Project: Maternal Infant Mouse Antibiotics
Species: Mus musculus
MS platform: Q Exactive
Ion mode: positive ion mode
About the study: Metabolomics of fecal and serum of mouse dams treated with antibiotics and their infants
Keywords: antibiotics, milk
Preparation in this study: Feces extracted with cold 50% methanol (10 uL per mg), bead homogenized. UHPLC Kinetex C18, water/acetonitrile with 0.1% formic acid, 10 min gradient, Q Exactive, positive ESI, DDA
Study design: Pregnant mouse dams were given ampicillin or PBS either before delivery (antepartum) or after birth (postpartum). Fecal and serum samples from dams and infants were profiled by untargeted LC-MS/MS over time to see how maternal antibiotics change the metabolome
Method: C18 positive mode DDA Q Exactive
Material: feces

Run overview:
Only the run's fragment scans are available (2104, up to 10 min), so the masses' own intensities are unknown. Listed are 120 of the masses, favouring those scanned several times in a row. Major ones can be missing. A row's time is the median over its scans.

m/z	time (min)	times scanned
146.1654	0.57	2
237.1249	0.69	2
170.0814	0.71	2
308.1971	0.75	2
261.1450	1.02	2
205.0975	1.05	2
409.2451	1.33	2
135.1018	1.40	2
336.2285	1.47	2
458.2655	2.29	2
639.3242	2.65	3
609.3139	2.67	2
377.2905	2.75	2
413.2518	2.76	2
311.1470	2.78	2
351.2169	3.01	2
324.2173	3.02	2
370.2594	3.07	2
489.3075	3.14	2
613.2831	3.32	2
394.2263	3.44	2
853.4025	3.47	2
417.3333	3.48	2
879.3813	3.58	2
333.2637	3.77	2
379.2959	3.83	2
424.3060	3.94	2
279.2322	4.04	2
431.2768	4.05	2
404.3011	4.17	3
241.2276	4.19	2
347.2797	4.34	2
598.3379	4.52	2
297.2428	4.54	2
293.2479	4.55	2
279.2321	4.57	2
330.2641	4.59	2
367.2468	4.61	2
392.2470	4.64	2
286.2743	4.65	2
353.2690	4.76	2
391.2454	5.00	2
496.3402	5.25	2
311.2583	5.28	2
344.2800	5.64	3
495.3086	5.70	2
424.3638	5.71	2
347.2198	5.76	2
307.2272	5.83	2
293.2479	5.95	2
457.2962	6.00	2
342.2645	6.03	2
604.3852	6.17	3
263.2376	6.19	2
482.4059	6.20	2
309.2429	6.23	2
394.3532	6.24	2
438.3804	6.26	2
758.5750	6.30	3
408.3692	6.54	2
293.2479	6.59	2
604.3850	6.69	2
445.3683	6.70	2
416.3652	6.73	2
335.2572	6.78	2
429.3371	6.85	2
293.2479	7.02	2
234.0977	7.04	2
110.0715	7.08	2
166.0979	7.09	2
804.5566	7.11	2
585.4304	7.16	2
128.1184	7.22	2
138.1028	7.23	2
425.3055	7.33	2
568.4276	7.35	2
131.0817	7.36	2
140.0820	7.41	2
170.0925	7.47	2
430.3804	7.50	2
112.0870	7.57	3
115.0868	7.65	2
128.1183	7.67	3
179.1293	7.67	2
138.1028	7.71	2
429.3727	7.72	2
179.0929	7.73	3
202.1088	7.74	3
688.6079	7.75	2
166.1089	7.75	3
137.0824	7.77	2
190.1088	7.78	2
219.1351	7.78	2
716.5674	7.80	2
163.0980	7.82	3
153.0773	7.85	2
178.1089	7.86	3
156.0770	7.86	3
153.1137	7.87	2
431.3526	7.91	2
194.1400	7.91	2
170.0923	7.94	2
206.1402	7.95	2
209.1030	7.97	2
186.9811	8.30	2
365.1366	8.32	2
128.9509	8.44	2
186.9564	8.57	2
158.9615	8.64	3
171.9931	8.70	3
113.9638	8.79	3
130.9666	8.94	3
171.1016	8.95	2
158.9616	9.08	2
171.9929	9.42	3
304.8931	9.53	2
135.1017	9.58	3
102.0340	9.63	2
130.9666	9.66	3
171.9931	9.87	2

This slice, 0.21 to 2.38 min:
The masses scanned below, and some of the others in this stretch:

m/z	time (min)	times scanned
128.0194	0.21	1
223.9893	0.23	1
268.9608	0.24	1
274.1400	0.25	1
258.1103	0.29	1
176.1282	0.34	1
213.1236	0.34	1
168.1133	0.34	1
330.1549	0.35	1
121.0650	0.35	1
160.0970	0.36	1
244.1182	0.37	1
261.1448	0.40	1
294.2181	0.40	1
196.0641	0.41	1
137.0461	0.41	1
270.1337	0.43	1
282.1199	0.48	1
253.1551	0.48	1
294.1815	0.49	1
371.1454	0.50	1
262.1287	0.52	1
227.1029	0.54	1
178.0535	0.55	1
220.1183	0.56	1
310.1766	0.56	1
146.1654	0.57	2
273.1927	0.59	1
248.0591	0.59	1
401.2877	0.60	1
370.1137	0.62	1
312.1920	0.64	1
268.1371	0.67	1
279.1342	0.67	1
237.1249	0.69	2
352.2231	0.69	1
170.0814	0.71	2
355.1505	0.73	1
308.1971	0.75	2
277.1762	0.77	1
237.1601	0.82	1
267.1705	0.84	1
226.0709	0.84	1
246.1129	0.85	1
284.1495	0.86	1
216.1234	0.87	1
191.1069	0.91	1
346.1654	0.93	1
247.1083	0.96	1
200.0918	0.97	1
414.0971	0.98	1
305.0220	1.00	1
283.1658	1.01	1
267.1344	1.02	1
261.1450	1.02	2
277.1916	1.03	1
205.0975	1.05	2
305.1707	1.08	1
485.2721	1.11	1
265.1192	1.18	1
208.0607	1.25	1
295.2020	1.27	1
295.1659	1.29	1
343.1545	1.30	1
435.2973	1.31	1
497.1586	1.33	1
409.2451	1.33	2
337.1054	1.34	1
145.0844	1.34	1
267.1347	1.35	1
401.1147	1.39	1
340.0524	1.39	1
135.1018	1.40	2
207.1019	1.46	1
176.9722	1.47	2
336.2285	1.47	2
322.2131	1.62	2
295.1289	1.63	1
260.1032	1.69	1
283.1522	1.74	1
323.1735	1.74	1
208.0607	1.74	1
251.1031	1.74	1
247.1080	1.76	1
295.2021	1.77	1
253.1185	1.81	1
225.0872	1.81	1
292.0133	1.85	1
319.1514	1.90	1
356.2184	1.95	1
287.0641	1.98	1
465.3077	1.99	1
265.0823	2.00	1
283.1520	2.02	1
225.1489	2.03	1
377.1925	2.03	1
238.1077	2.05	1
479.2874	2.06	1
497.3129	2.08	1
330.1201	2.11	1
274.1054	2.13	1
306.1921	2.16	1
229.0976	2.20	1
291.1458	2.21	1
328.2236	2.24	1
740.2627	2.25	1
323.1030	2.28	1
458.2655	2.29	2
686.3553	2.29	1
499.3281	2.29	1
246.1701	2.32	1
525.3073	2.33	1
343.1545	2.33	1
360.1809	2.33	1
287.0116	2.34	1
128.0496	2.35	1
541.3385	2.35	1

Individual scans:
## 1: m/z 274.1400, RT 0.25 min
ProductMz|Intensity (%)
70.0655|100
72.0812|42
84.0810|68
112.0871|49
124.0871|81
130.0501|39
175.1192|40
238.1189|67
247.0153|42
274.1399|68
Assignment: C11H20N3O5+; most likely C11H19N3O5 as [M+H]+. No structure assigned. Confidence 0.81.
Annotated peaks: 70.0655: C4H8N+; 72.0812: C4H10N+; 84.0810: C5H10N+; 112.0871: C5H10N3+; 124.0871: C6H10N3+; 130.0501: C5H8NO3+; 238.1189: C11H16N3O3+ (loss of 2 H2O); 274.1399: C11H20N3O5+ (precursor)

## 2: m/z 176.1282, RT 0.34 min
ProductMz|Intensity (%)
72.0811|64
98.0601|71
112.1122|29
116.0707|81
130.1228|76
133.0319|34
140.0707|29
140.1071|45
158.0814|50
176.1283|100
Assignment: C8H18NO3+; most likely C8H17NO3 as [M+H]+. No structure assigned. Confidence 1.00. Likely class: Carboxylic acids and derivatives.
Structure candidates for C8H17NO3 [M+H]+, most likely first: 2-(1-hydroxypropan-2-ylamino)-3-methylbutanoic acid, CC(CO)NC(C(=O)O)C(C)C (15%); 2-(2-hydroxypropylamino)pentanoic acid, CCCC(NCC(C)O)C(=O)O (3%); not listed (82%)
Annotated peaks: 72.0811: C4H10N+; 98.0601: C5H8NO+; 112.1122: C7H14N+ (loss of CH2O2 + H2O); 116.0707: C5H10NO2+ (loss of C3H8O); 130.1228: C7H16NO+ (loss of CH2O2); 140.1071: C8H14NO+ (loss of 2 H2O); 176.1283: C8H18NO3+ (precursor)

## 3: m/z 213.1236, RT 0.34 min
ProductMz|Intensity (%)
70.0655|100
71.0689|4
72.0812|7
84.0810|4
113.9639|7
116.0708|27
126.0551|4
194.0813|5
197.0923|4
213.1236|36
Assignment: Ion formula C10H17N2O3+; adduct and structure open. Confidence 1.00. Likely class: Carboxylic acids and derivatives.
Annotated peaks: 70.0655: C4H8N+; 72.0812: C4H10N+; 84.0810: C5H10N+; 116.0708: C5H10NO2+ (loss of C5H7NO); 126.0551: C6H8NO2+ (loss of C4H9NO); 213.1236: C10H17N2O3+ (precursor)

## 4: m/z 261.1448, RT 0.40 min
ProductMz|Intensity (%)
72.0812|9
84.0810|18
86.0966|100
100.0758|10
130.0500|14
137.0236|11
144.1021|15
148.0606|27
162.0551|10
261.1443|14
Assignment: C11H21N2O5+; most likely C11H20N2O5 as [M+H]+. No structure assigned. Confidence 0.91. Likely class: Carboxylic acids and derivatives.
Structure candidates for C11H20N2O5 [M+H]+, most likely first: Leu-Glu, CC(C)CC(N)C(=O)NC(CCC(=O)O)C(=O)O (11%); Isoleucylglutamate, CCC(C)C(N)C(=O)NC(CCC(=O)O)C(=O)O (5%); not listed (84%)
Annotated peaks: 72.0812: C4H10N+; 84.0810: C5H10N+; 86.0966: C5H12N+; 100.0758: C5H10NO+; 130.0500: C5H8NO3+; 137.0236: C7H5O3+; 144.1021: C7H14NO2+; 148.0606: C5H10NO4+; 162.0551: C9H8NO2+; 261.1443: C11H21N2O5+ (precursor)

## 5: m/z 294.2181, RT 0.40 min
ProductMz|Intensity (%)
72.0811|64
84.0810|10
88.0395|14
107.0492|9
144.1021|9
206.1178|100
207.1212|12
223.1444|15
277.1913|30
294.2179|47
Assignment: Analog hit: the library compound | NCCCCNCCCNC(=O)C=Cc1ccccc1 | [M+H]+ | delta +18.0106 | +H2O. Ion formula C16H28N3O2+. Treat the relationship as a lead only.
Annotated peaks: 72.0811: C4H10N+; 206.1178: C12H16NO2+ (loss of C4H12N2); 223.1444: C12H19N2O2+ (loss of C4H9N); 277.1913: C16H25N2O2+ (loss of NH3); 294.2179: C16H28N3O2+ (precursor)

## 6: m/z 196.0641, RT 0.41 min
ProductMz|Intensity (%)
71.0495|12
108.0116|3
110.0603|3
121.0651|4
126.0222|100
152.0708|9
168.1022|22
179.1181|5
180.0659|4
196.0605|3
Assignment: C6H14NO4S+; most likely C6H13NO4S as [M+H]+. No structure assigned. Confidence 0.93.
Structure candidates for C6H13NO4S [M+H]+, most likely first: 2-(butanoylamino)ethanesulfonic acid, CCCC(=O)NCCS(=O)(=O)O (in silico) (21%); not listed (79%)
Annotated peaks: 71.0495: C4H7O+; 126.0222: C2H8NO3S+ (loss of C4H6O)

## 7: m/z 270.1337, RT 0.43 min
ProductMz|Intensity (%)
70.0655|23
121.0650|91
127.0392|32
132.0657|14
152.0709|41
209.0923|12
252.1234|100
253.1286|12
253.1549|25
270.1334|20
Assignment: C13H20NO5+ fits the precursor's mass; [M+H]+ of C13H19NO5. Structure not assigned.
Annotated peaks: 70.0655: C4H8N+; 121.0650: C8H9O+; 127.0392: C6H7O3+; 132.0657: C5H10NO3+; 152.0709: C8H10NO2+; 252.1234: C13H18NO4+ (loss of H2O); 270.1334: C13H20NO5+ (precursor)

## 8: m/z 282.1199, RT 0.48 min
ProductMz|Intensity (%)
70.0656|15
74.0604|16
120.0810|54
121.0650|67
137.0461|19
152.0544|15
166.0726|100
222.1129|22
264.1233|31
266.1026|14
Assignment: C11H16N5O4+; most likely C11H15N5O4 as [M+H]+. No structure assigned. Confidence 0.94. Likely class: Purine nucleosides.
Annotated peaks: 70.0656: C4H8N+; 74.0604: C3H8NO+; 120.0810: C8H10N+; 121.0650: C8H9O+; 137.0461: C5H5N4O+; 166.0726: C6H8N5O+

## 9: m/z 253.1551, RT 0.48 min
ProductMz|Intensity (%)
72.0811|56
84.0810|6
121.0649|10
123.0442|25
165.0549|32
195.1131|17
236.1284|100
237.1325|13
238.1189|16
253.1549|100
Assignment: Ion formula C13H21N2O3+; adduct and structure open. Confidence 1.00. Likely class: Phenols.
Annotated peaks: 72.0811: C4H10N+; 84.0810: C5H10N+; 121.0649: C8H9O+; 123.0442: C7H7O2+; 165.0549: C9H9O3+ (loss of C4H12N2); 195.1131: C10H15N2O2+ (loss of C3H6O); 236.1284: C13H18NO3+ (loss of NH3); 253.1549: C13H21N2O3+ (precursor)

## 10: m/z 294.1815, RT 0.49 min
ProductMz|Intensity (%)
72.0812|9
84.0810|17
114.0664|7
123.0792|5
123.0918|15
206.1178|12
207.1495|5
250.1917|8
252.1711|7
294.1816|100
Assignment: Ion formula C15H24N3O3+; adduct and structure open. Another ion of the same compound would help confirm this. Confidence 0.94.
Annotated peaks: 72.0812: C4H10N+; 84.0810: C5H10N+; 114.0664: C4H8N3O+; 123.0792: C6H9N3+•; 123.0918: C7H11N2+; 206.1178: C12H16NO2+ (loss of C3H8N2O); 207.1495: C12H19N2O+ (loss of C3H5NO2); 250.1917: C14H24N3O+ (loss of CO2); 252.1711: C13H22N3O2+ (loss of C2H2O); 294.1816: C15H24N3O3+ (precursor)

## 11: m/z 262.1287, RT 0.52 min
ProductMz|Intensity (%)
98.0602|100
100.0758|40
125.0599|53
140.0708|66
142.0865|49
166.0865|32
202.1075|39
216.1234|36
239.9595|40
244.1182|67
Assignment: C11H20NO6+; most likely C11H19NO6 as [M+H]+. No structure assigned. Confidence 0.90.
Annotated peaks: 98.0602: C5H8NO+; 100.0758: C5H10NO+; 125.0599: C7H9O2+; 140.0708: C7H10NO2+; 142.0865: C7H12NO2+; 166.0865: C9H12NO2+; 202.1075: C9H16NO4+ (loss of C2H4O2); 216.1234: C10H18NO4+ (loss of CH2O2); 244.1182: C11H18NO5+ (loss of H2O)

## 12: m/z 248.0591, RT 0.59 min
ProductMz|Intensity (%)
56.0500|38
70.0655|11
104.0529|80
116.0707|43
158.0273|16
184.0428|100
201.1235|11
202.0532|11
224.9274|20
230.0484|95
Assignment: Ion formula C9H14NO5S+; adduct and structure open. Confidence 0.99. Likely class: Carboxylic acids and derivatives.
Annotated peaks: 56.0500: C3H6N+; 70.0655: C4H8N+; 104.0529: C4H10NS+; 116.0707: C5H10NO2+; 158.0273: C6H8NO2S+ (loss of C3H6O3); 184.0428: C8H10NO2S+ (loss of CH2O2 + H2O); 202.0532: C8H12NO3S+ (loss of CH2O2); 230.0484: C9H12NO4S+ (loss of H2O)

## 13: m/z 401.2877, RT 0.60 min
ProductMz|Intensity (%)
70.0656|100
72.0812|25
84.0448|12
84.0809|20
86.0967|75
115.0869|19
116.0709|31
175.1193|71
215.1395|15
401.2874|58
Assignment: Likely isoleucylleucylarginine, CCC(C)C(N)C(=O)NC(CC(C)C)C(=O)NC(CCCN=C(N)N)C(=O)O or a close isomer (C18H36N6O4, [M+H]+). Confidence 0.72. Likely class: Polypeptides.
Annotated peaks: 70.0656: C4H8N+; 72.0812: C4H10N+; 84.0448: C4H6NO+; 84.0809: C5H10N+; 86.0967: C5H12N+; 115.0869: C5H11N2O+; 116.0709: C5H10NO2+; 175.1193: C6H15N4O2+; 215.1395: C10H19N2O3+; 401.2874: C18H37N6O4+ (precursor)

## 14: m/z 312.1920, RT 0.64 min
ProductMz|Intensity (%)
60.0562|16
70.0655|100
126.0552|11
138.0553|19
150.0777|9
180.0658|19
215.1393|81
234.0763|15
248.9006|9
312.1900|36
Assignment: C15H26N3O4+; most likely C15H25N3O4 as [M+H]+. No structure assigned. Confidence 0.98.
Annotated peaks: 70.0655: C4H8N+; 126.0552: C6H8NO2+; 138.0553: C7H8NO2+; 180.0658: C9H10NO3+; 215.1393: C10H19N2O3+ (loss of C5H7NO); 312.1900: C15H26N3O4+ (precursor)

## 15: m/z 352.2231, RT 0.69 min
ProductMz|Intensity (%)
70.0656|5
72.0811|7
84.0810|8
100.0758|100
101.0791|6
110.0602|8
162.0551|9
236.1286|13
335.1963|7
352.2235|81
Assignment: C18H30N3O4+; most likely C18H29N3O4 as [M+H]+. No structure assigned. Confidence 0.91. Likely class: Phenols.
Structure candidates for C18H29N3O4 [M+H]+, most likely first: CC(=O)NCCCNCCCCNC(=O)CCc1ccc(O)c(O)c1 (in silico) (19%); not listed (81%)
Annotated peaks: 70.0656: C4H8N+; 72.0811: C4H10N+; 84.0810: C5H10N+; 100.0758: C5H10NO+; 110.0602: C6H8NO+; 162.0551: C9H8NO2+; 236.1286: C13H18NO3+; 335.1963: C18H27N2O4+ (loss of NH3); 352.2235: C18H30N3O4+ (precursor)

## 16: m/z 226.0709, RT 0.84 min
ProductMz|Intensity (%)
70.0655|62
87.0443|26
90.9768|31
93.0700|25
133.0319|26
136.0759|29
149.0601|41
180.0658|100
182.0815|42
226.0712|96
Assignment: Tentative composition C10H12NO5+. Confidence 0.80.
Annotated peaks: 70.0655: C4H8N+; 87.0443: C4H7O2+; 93.0700: C7H9+; 136.0759: C8H10NO+ (loss of C2H2O4); 149.0601: C9H9O2+ (loss of CH3NO3); 180.0658: C9H10NO3+ (loss of CH2O2); 182.0815: C9H12NO3+ (loss of CO2); 226.0712: C10H12NO5+ (precursor)

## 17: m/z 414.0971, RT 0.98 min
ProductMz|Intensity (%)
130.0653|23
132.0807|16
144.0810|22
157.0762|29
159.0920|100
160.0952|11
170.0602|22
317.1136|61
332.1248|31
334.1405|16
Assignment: C16H20N3O8S+; most likely C16H19N3O8S as [M+H]+. No structure assigned. Confidence 0.96. Likely class: Carboxylic acids and derivatives.
Structure candidates for C16H19N3O8S [M+H]+, most likely first: O=C(O)CCC(NC(=O)C(Cc1c[nH]c2ccccc12)NS(=O)(=O)O)C(=O)O (in silico) (7%); NC(Cc1c[nH]c2ccccc12)C(=O)NC(CCC(=O)OS(=O)(=O)O)C(=O)O (in silico) (4%); NC(Cc1cn(S(=O)(=O)O)c2ccccc12)C(=O)NC(CCC(=O)O)C(=O)O (in silico) (3%); not listed (86%)
Annotated peaks: 130.0653: C9H8N+; 132.0807: C9H10N+; 144.0810: C10H10N+; 157.0762: C10H9N2+; 159.0920: C10H11N2+; 317.1136: C16H17N2O5+ (loss of H3NO3S); 332.1248: C16H18N3O5+ (loss of H2O3S); 334.1405: C16H20N3O5+ (loss of SO3)

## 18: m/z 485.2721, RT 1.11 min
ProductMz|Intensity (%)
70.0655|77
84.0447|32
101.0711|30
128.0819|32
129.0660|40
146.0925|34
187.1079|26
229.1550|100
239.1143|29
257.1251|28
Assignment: C21H37N6O7+; most likely C21H36N6O7 as [M+H]+. No structure assigned. Confidence 0.94. Likely class: Polypeptides.
Structure candidates for C21H36N6O7 [M+H]+, most likely first: CCC(C)C(NC(=O)C1CCCN1C(=O)C(CCC(N)=O)NC(=O)C(N)CCC(N)=O)C(=O)O (in silico) (11%); CC(C)CC(NC(=O)C1CCCN1C(=O)C(CCC(N)=O)NC(=O)C(N)CCC(N)=O)C(=O)O (in silico) (6%); not listed (83%)
Annotated peaks: 70.0655: C4H8N+; 84.0447: C4H6NO+; 101.0711: C4H9N2O+; 128.0819: C5H10N3O+; 129.0660: C5H9N2O2+; 146.0925: C5H12N3O2+; 187.1079: C8H15N2O3+; 229.1550: C11H21N2O3+; 239.1143: C10H15N4O3+; 257.1251: C10H17N4O4+

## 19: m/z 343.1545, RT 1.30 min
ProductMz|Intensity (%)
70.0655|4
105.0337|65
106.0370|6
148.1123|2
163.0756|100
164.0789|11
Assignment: Tentatively Di(propylene glycol) dibenzoate, CC(COCC(C)OC(=O)c1ccccc1)OC(=O)c1ccccc1 (C20H22O5, [M+H]+). Confidence 0.61. Likely class: Benzene and substituted derivatives.
Structure candidates for C20H22O5 [M+H]+, most likely first: Di(propylene glycol) dibenzoate, CC(COCC(C)OC(=O)c1ccccc1)OC(=O)c1ccccc1 (61%); 2-(2-benzoyloxypropoxy)propyl benzoate, CC(COC(=O)c1ccccc1)OCC(C)OC(=O)c1ccccc1 (11%); 3-(3-benzoyloxypropoxy)propyl benzoate, O=C(OCCCOCCCOC(=O)c1ccccc1)c1ccccc1 (10%); 2-(1-benzoyloxypropan-2-yloxy)propyl benzoate, CC(COC(=O)c1ccccc1)OC(C)COC(=O)c1ccccc1 (9%); not listed (9%)
Annotated peaks: 105.0337: C7H5O+; 163.0756: C10H11O2+

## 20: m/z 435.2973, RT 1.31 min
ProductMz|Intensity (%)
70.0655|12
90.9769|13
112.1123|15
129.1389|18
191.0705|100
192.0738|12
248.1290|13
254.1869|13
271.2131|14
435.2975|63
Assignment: By mass alone: 129.1389 C7H17N2+, 112.1123 C7H14N+, 70.0655 C4H8N+. Candidate ion formulas, none certain: C23H39N4O4+, score 0.27.

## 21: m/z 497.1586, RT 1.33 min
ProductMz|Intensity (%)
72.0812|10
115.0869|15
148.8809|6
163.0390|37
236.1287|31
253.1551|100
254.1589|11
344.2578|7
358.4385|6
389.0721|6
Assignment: By mass alone: 115.0869 C5H11N2O+, 72.0812 C4H10N+.

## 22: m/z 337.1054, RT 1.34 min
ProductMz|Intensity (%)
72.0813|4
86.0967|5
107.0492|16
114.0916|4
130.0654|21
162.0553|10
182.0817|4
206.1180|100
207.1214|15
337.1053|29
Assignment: Tentative composition C18H18NaO5+. Another ion of the same compound would help confirm this. Some main peaks are unassigned, so the spectrum may be mixed.

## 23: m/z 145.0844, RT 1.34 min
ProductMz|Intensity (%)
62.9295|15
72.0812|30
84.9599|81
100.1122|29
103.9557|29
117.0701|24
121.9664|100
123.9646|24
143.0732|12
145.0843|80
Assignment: By mass alone: 72.0812 C4H10N+.

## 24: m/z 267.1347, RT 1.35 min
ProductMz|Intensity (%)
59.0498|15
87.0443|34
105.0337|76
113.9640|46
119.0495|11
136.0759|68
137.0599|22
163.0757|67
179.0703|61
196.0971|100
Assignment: C13H19N2O4+; most likely C13H18N2O4 as [M+H]+. No structure assigned. Confidence 0.94. Likely class: Carboxylic acids and derivatives.
Structure candidates for C13H18N2O4 [M+H]+, most likely first: COC(=O)C(Cc1ccc(O)cc1)NC(=O)C(C)N (46%); not listed (54%)
Annotated peaks: 59.0498: C3H7O+; 87.0443: C4H7O2+; 105.0337: C7H5O+; 119.0495: C8H7O+; 136.0759: C8H10NO+; 137.0599: C8H9O2+; 163.0757: C10H11O2+; 179.0703: C10H11O3+ (loss of C3H8N2O); 196.0971: C10H14NO3+ (loss of C3H5NO)

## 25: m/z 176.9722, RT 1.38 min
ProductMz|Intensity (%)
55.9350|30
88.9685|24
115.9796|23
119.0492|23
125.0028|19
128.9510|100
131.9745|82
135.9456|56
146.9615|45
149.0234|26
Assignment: Likely inorganic or metal-containing ion. Confidence 0.80.

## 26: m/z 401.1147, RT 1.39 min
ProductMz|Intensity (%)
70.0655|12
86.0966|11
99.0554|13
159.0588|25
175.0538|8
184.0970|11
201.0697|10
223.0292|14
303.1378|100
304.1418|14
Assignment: Tentatively S-acetylphosphopantotheine, CC(=O)SCCNC(=O)CCNC(=O)C(O)C(C)(C)COP(=O)(O)O (C13H25N2O8PS, [M+H]+). Confidence 0.64. Likely class: Carboxylic acids and derivatives.
Structure candidates for C13H25N2O8PS [M+H]+, most likely first: S-acetylphosphopantotheine, CC(=O)SCCNC(=O)CCNC(=O)C(O)C(C)(C)COP(=O)(O)O (64%); not listed (36%)
Annotated peaks: 70.0655: C4H8N+; 86.0966: C5H12N+; 99.0554: C4H7N2O+; 159.0588: C6H11N2OS+; 175.0538: C6H11N2O2S+; 184.0970: C9H14NO3+; 201.0697: C8H13N2O2S+; 223.0292: C10H9NO3S+•; 303.1378: C13H23N2O4S+ (loss of H3PO4)

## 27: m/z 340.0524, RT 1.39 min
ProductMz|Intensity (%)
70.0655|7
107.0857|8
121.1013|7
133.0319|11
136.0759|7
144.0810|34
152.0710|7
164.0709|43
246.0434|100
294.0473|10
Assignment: Neutral losses: CH2O2 to 294.0473. Candidate ion formulas, none certain: C14H15ClN3O3S+, score 0.62. Top candidate: [M+H]+ of C14H14ClN3O3S. Assuming C14H15ClN3O3S+: assigned product ions: 294.0473 C13H13ClN3OS+, 246.0434 C12H9ClN3O+, 164.0709 C9H10NO2+, 152.0710 C8H10NO2+, 144.0810 C10H10N+, 136.0759 C8H10NO+, 133.0319 C5H9O2S+, 121.1013 C9H13+, 107.0857 C8H11+, 70.0655 C4H8N+.

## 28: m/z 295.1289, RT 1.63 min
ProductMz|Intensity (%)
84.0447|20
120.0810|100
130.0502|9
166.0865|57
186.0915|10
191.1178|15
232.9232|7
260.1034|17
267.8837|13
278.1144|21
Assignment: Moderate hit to Glutamylphenylalanine, C(=O)(O)C(N)CCC(=O)NC(Cc1ccccc1)C(=O)O; C14H18N2O5 as [M+H]+. The formula is firmer than the structure. Class: Carboxylic acids and derivatives.
Annotated peaks: 84.0447: C4H6NO+; 120.0810: C8H10N+; 130.0502: C5H8NO3+; 166.0865: C9H12NO2+; 186.0915: C12H12NO+

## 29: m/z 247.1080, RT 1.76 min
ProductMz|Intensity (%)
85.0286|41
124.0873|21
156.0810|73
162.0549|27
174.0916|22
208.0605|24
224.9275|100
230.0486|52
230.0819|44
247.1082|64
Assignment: Ion formula C13H15N2O3+; adduct and structure open.

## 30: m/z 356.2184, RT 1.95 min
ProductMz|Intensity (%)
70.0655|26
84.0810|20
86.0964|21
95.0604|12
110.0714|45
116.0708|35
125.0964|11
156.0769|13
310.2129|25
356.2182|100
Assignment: Tentative composition C17H30N3O5+. Confidence 0.80.
Annotated peaks: 70.0655: C4H8N+; 84.0810: C5H10N+; 86.0964: C5H12N+; 95.0604: C5H7N2+; 110.0714: C5H8N3+; 116.0708: C5H10NO2+; 125.0964: C8H13O+; 156.0769: C6H10N3O2+; 310.2129: C16H28N3O3+ (loss of CH2O2); 356.2182: C17H30N3O5+ (precursor)

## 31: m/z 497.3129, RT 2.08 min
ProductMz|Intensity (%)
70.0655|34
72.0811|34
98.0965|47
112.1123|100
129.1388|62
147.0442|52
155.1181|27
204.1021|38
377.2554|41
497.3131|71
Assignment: C28H41N4O4+; most likely C28H40N4O4 as [M+H]+. No structure assigned. Confidence 0.91.
Structure candidates for C28H40N4O4 [M+H]+, most likely first: O=C1CC(c2ccc(O)cc2)NCCCNCCCCN(C(=O)CCc2ccc(O)cc2)CCCN1 (in silico) (20%); not listed (80%)
Annotated peaks: 70.0655: C4H8N+; 72.0811: C4H10N+; 98.0965: C6H12N+; 112.1123: C7H14N+; 129.1388: C7H17N2+; 147.0442: C9H7O2+; 155.1181: C8H15N2O+; 204.1021: C12H14NO2+; 377.2554: C20H33N4O3+; 497.3131: C28H41N4O4+ (precursor)

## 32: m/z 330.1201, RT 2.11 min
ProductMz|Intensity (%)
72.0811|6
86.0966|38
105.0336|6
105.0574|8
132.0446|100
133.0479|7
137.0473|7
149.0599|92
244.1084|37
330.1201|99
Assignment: Tentative composition C15H16N5O4+. Confidence 0.70.
Annotated peaks: 72.0811: C4H10N+; 105.0336: C7H5O+; 132.0446: C8H6NO+; 149.0599: C9H9O2+; 244.1084: C13H14N3O2+ (loss of C2H2N2O2); 330.1201: C15H16N5O4+ (precursor)

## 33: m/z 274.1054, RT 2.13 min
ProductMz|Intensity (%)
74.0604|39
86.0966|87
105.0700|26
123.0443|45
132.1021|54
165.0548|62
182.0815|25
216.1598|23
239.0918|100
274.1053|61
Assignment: C13H17NNaO4+; most likely C13H17NO4 as [M+Na]+. No structure assigned. Confidence 0.91. Likely class: Carboxylic acids and derivatives. Another ion of the same compound would help confirm this.
Annotated peaks: 74.0604: C3H8NO+; 86.0966: C5H12N+; 105.0700: C8H9+; 123.0443: C7H7O2+; 132.1021: C6H14NO2+; 165.0548: C9H9O3+; 182.0815: C9H12NO3+ (loss of C4H5NaO); 274.1053: C13H17NNaO4+ (precursor)

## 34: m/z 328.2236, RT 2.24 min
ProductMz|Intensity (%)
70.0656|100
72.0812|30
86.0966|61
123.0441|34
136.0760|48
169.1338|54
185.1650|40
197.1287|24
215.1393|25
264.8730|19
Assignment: C16H30N3O4+; most likely C16H29N3O4 as [M+H]+. No structure assigned. Confidence 0.94.
Annotated peaks: 70.0656: C4H8N+; 72.0812: C4H10N+; 86.0966: C5H12N+; 123.0441: C7H7O2+; 136.0760: C8H10NO+; 169.1338: C9H17N2O+; 185.1650: C10H21N2O+; 197.1287: C10H17N2O2+; 215.1393: C10H19N2O3+

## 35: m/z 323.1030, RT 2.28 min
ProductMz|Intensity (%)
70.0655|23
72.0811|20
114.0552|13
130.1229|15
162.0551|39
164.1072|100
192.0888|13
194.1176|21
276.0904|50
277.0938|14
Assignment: By mass alone: 130.1229 C7H16NO+, 114.0552 C5H8NO2+, 72.0811 C4H10N+, 70.0655 C4H8N+.

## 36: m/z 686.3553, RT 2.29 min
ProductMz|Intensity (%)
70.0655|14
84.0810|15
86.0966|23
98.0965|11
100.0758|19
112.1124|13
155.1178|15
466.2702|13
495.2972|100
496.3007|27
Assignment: By mass alone: 155.1178 C8H15N2O+, 112.1124 C7H14N+, 100.0758 C5H10NO+, 98.0965 C6H12N+, 86.0966 C5H12N+, 84.0810 C5H10N+, 70.0655 C4H8N+.

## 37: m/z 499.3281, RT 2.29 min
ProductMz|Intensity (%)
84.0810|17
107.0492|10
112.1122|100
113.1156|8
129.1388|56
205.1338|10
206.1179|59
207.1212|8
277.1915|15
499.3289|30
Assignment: [M+H]+ of C28H42N4O4; a weak lead is O=C(CCc1ccccc1O)NCCCNCCCCNCCCNC(=O)CCc1ccccc1O or something close to it. Confidence 0.51. Likely class: Phenols.
Structure candidates for C28H42N4O4 [M+H]+, most likely first: O=C(CCc1ccccc1O)NCCCNCCCCNCCCNC(=O)CCc1ccccc1O (17%); NCCCNCCCCN(CCCNC(=O)CCc1ccc(O)cc1)C(=O)CCc1ccc(O)cc1 (in silico) (7%); O=C(CCc1ccc(O)cc1)NCCCNCCCCNCCCNC(=O)CCc1ccc(O)cc1 (4%); not listed (72%)
Annotated peaks: 84.0810: C5H10N+; 107.0492: C7H7O+; 112.1122: C7H14N+; 129.1388: C7H17N2+; 205.1338: C12H17N2O+; 206.1179: C12H16NO2+; 277.1915: C16H25N2O2+; 499.3289: C28H43N4O4+ (precursor)

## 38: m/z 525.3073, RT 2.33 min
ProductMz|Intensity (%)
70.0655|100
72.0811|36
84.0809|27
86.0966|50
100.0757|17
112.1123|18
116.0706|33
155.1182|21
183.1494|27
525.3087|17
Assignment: C29H41N4O5+; most likely C29H40N4O5 as [M+H]+. No structure assigned. A better scan would help confirm this. Confidence 0.82.
Structure candidates for C29H40N4O5 [M+H]+, most likely first: COc1cc(C=CC(=O)N(CCCNCCCCNCCCN)C(=O)C=Cc2ccc(O)cc2)ccc1O (13%); COc1cc(C=CC(=O)N2CCCCNCCCNC(c3ccc(O)cc3)CC(=O)NCCC2)ccc1O (in silico) (7%); not listed (80%)
Annotated peaks: 70.0655: C4H8N+; 72.0811: C4H10N+; 84.0809: C5H10N+; 86.0966: C5H12N+; 100.0757: C5H10NO+; 112.1123: C7H14N+; 116.0706: C5H10NO2+; 155.1182: C8H15N2O+; 183.1494: C10H19N2O+; 525.3087: C29H41N4O5+ (precursor)

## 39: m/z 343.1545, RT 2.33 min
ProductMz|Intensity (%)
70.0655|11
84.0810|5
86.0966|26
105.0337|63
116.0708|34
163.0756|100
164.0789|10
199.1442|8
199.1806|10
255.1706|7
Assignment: By mass alone: 116.0708 C5H10NO2+, 86.0966 C5H12N+, 84.0810 C5H10N+, 70.0655 C4H8N+.

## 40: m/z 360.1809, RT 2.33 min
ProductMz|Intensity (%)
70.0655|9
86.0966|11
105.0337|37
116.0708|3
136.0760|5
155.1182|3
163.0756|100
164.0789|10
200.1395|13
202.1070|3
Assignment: Tentatively Di(propylene glycol) dibenzoate, CC(COCC(C)OC(=O)c1ccccc1)OC(=O)c1ccccc1 (C20H22O5, [M+NH4]+). Confidence 0.60. Likely class: Benzene and substituted derivatives.
Structure candidates for C20H22O5 [M+NH4]+, most likely first: Di(propylene glycol) dibenzoate, CC(COCC(C)OC(=O)c1ccccc1)OC(=O)c1ccccc1 (60%); 2-(2-benzoyloxypropoxy)propyl benzoate, CC(COC(=O)c1ccccc1)OCC(C)OC(=O)c1ccccc1 (14%); 2-(1-benzoyloxypropan-2-yloxy)propyl benzoate, CC(COC(=O)c1ccccc1)OC(C)COC(=O)c1ccccc1 (6%); 3-(3-benzoyloxypropoxy)propyl benzoate, O=C(OCCCOCCCOC(=O)c1ccccc1)c1ccccc1 (4%); not listed (16%)
Annotated peaks: 105.0337: C7H5O+; 163.0756: C10H11O2+

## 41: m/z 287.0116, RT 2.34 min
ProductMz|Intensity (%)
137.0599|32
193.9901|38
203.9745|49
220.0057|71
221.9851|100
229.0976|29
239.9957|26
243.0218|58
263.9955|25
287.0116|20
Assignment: Likely metal adduct ion. Confidence 0.53.

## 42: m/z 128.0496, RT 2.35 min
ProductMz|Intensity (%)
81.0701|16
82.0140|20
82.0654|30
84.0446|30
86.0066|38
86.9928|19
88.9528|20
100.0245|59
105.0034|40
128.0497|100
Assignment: Tentative composition C9H6N+. Another ion of the same compound would help confirm this. Some main peaks are unassigned, so the spectrum may be mixed.

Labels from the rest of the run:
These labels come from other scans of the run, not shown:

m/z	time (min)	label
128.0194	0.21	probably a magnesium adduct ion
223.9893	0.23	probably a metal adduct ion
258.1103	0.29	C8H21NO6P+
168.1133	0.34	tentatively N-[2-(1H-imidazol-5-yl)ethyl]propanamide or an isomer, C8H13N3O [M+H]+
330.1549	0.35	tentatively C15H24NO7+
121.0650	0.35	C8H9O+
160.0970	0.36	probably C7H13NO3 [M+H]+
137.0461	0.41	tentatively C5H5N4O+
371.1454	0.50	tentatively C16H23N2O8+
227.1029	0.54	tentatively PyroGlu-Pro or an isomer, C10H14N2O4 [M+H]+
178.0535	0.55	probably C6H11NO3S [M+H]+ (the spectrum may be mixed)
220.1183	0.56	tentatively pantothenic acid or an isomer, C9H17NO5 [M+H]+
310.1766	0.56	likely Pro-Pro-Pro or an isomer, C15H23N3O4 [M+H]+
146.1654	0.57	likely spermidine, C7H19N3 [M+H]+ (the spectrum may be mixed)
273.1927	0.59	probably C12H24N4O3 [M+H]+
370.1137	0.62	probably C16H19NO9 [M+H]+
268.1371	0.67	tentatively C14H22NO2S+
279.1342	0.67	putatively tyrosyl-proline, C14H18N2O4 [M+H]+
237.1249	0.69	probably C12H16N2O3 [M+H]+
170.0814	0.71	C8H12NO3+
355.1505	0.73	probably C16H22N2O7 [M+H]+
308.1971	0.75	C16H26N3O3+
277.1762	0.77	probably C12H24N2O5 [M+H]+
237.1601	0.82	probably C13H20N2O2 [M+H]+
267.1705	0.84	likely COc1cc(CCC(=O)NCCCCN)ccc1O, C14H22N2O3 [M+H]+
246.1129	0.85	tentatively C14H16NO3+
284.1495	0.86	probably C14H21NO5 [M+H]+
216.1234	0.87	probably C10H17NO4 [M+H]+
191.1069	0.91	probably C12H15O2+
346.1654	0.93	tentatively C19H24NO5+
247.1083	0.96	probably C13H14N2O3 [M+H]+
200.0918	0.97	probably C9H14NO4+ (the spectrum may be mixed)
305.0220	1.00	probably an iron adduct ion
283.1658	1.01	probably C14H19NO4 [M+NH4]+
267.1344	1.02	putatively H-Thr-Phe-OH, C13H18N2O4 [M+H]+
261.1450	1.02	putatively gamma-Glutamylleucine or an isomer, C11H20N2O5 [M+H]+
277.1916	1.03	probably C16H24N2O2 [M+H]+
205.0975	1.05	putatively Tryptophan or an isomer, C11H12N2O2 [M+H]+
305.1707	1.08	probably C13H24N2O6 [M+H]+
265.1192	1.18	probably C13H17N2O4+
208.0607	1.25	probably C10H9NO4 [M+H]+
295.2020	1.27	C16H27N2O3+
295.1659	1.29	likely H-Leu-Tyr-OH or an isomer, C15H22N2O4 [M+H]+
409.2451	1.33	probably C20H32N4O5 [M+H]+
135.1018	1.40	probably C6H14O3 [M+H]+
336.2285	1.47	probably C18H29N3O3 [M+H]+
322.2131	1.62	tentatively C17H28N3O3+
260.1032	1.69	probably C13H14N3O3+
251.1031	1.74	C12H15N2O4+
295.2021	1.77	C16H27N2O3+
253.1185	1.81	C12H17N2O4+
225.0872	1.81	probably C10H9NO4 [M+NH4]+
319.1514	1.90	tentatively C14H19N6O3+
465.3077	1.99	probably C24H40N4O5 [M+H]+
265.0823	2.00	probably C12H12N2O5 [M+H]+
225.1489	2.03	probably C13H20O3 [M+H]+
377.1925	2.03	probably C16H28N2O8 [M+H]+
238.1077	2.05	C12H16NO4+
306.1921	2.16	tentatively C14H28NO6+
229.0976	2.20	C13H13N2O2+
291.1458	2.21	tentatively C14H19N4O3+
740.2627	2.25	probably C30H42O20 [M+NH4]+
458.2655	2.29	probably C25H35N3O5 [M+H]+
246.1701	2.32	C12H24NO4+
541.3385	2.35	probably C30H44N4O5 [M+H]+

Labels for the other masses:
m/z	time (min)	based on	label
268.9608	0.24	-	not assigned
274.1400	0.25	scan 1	probably C11H19N3O5 [M+H]+
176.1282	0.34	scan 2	probably C8H17NO3 [M+H]+
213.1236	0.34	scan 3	C10H17N2O3+
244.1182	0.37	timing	probably [M+H-NH3]+ of the molecule that gives 261.1448 (C11H20N2O5)
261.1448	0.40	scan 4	probably C11H20N2O5 [M+H]+
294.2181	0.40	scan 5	C16H28N3O2+
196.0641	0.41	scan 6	probably C6H13NO4S [M+H]+
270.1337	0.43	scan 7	probably C13H19NO5 [M+H]+
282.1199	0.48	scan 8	probably C11H15N5O4 [M+H]+
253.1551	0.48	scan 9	C13H21N2O3+
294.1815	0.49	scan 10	probably C15H24N3O3+
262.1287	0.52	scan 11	probably C11H19NO6 [M+H]+
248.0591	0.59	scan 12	C9H14NO5S+
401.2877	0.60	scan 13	likely isoleucylleucylarginine or an isomer, C18H36N6O4 [M+H]+
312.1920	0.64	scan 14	probably C15H25N3O4 [M+H]+
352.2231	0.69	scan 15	probably C18H29N3O4 [M+H]+
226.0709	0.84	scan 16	tentatively C10H12NO5+
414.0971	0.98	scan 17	probably C16H19N3O8S [M+H]+
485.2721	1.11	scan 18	probably C21H36N6O7 [M+H]+
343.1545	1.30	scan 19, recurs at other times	tentatively Di(propylene glycol) dibenzoate, C20H22O5 [M+H]+, usually a lab contaminant (perhaps background, or a peak's tail)
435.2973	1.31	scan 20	not assigned
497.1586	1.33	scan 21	not assigned
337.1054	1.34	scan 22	tentatively C18H18NaO5+ (the spectrum may be mixed)
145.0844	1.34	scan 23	not assigned
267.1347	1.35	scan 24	probably C13H18N2O4 [M+H]+
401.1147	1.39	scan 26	tentatively S-acetylphosphopantotheine, C13H25N2O8PS [M+H]+
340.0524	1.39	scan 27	not assigned
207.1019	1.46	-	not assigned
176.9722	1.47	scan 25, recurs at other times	probably an inorganic or metal-containing ion (perhaps background, or a peak's tail)
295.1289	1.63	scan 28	tentatively Glutamylphenylalanine or an isomer, C14H18N2O5 [M+H]+
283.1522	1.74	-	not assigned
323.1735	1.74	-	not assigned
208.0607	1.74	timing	probably [M+H]+ of the molecule that gives 225.0872 (C10H9NO4)
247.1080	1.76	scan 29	probably C13H15N2O3+
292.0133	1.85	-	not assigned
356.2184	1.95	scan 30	tentatively C17H30N3O5+
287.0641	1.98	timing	probably [M+Na]+ of the molecule that gives 265.0823 (C12H12N2O5)
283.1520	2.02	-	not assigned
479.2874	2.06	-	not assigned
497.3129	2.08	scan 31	probably C28H40N4O4 [M+H]+
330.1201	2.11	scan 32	tentatively C15H16N5O4+
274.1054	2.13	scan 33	probably C13H17NO4 [M+Na]+
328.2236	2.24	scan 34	probably C16H29N3O4 [M+H]+
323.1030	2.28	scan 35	not assigned
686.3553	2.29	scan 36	not assigned
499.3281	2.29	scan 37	tentatively O=C(CCc1ccccc1O)NCCCNCCCCNCCCNC(=O)CCc1ccccc1O or an isomer, C28H42N4O4 [M+H]+
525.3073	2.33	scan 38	probably C29H40N4O5 [M+H]+
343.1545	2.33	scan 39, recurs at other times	not assigned (perhaps background, or a peak's tail)
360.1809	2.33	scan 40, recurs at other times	tentatively Di(propylene glycol) dibenzoate, C20H22O5 [M+NH4]+, usually a lab contaminant (perhaps background, or a peak's tail)
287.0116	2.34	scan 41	probably a metal adduct ion
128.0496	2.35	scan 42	tentatively C9H6N+ (the spectrum may be mixed)

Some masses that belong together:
- At 0.40 min, 2 masses probably come from one molecule, C11H20N2O5: 261.1448 [M+H]+ and 244.1182 [M+H-NH3]+.
- At 1.81 min, 2 masses probably come from one molecule, C10H9NO4: 225.0872 [M+NH4]+ and 208.0607 [M+H]+.
- At 2.00 min, 2 masses probably come from one molecule, C12H12N2O5: 265.0823 [M+H]+ and 287.0641 [M+Na]+.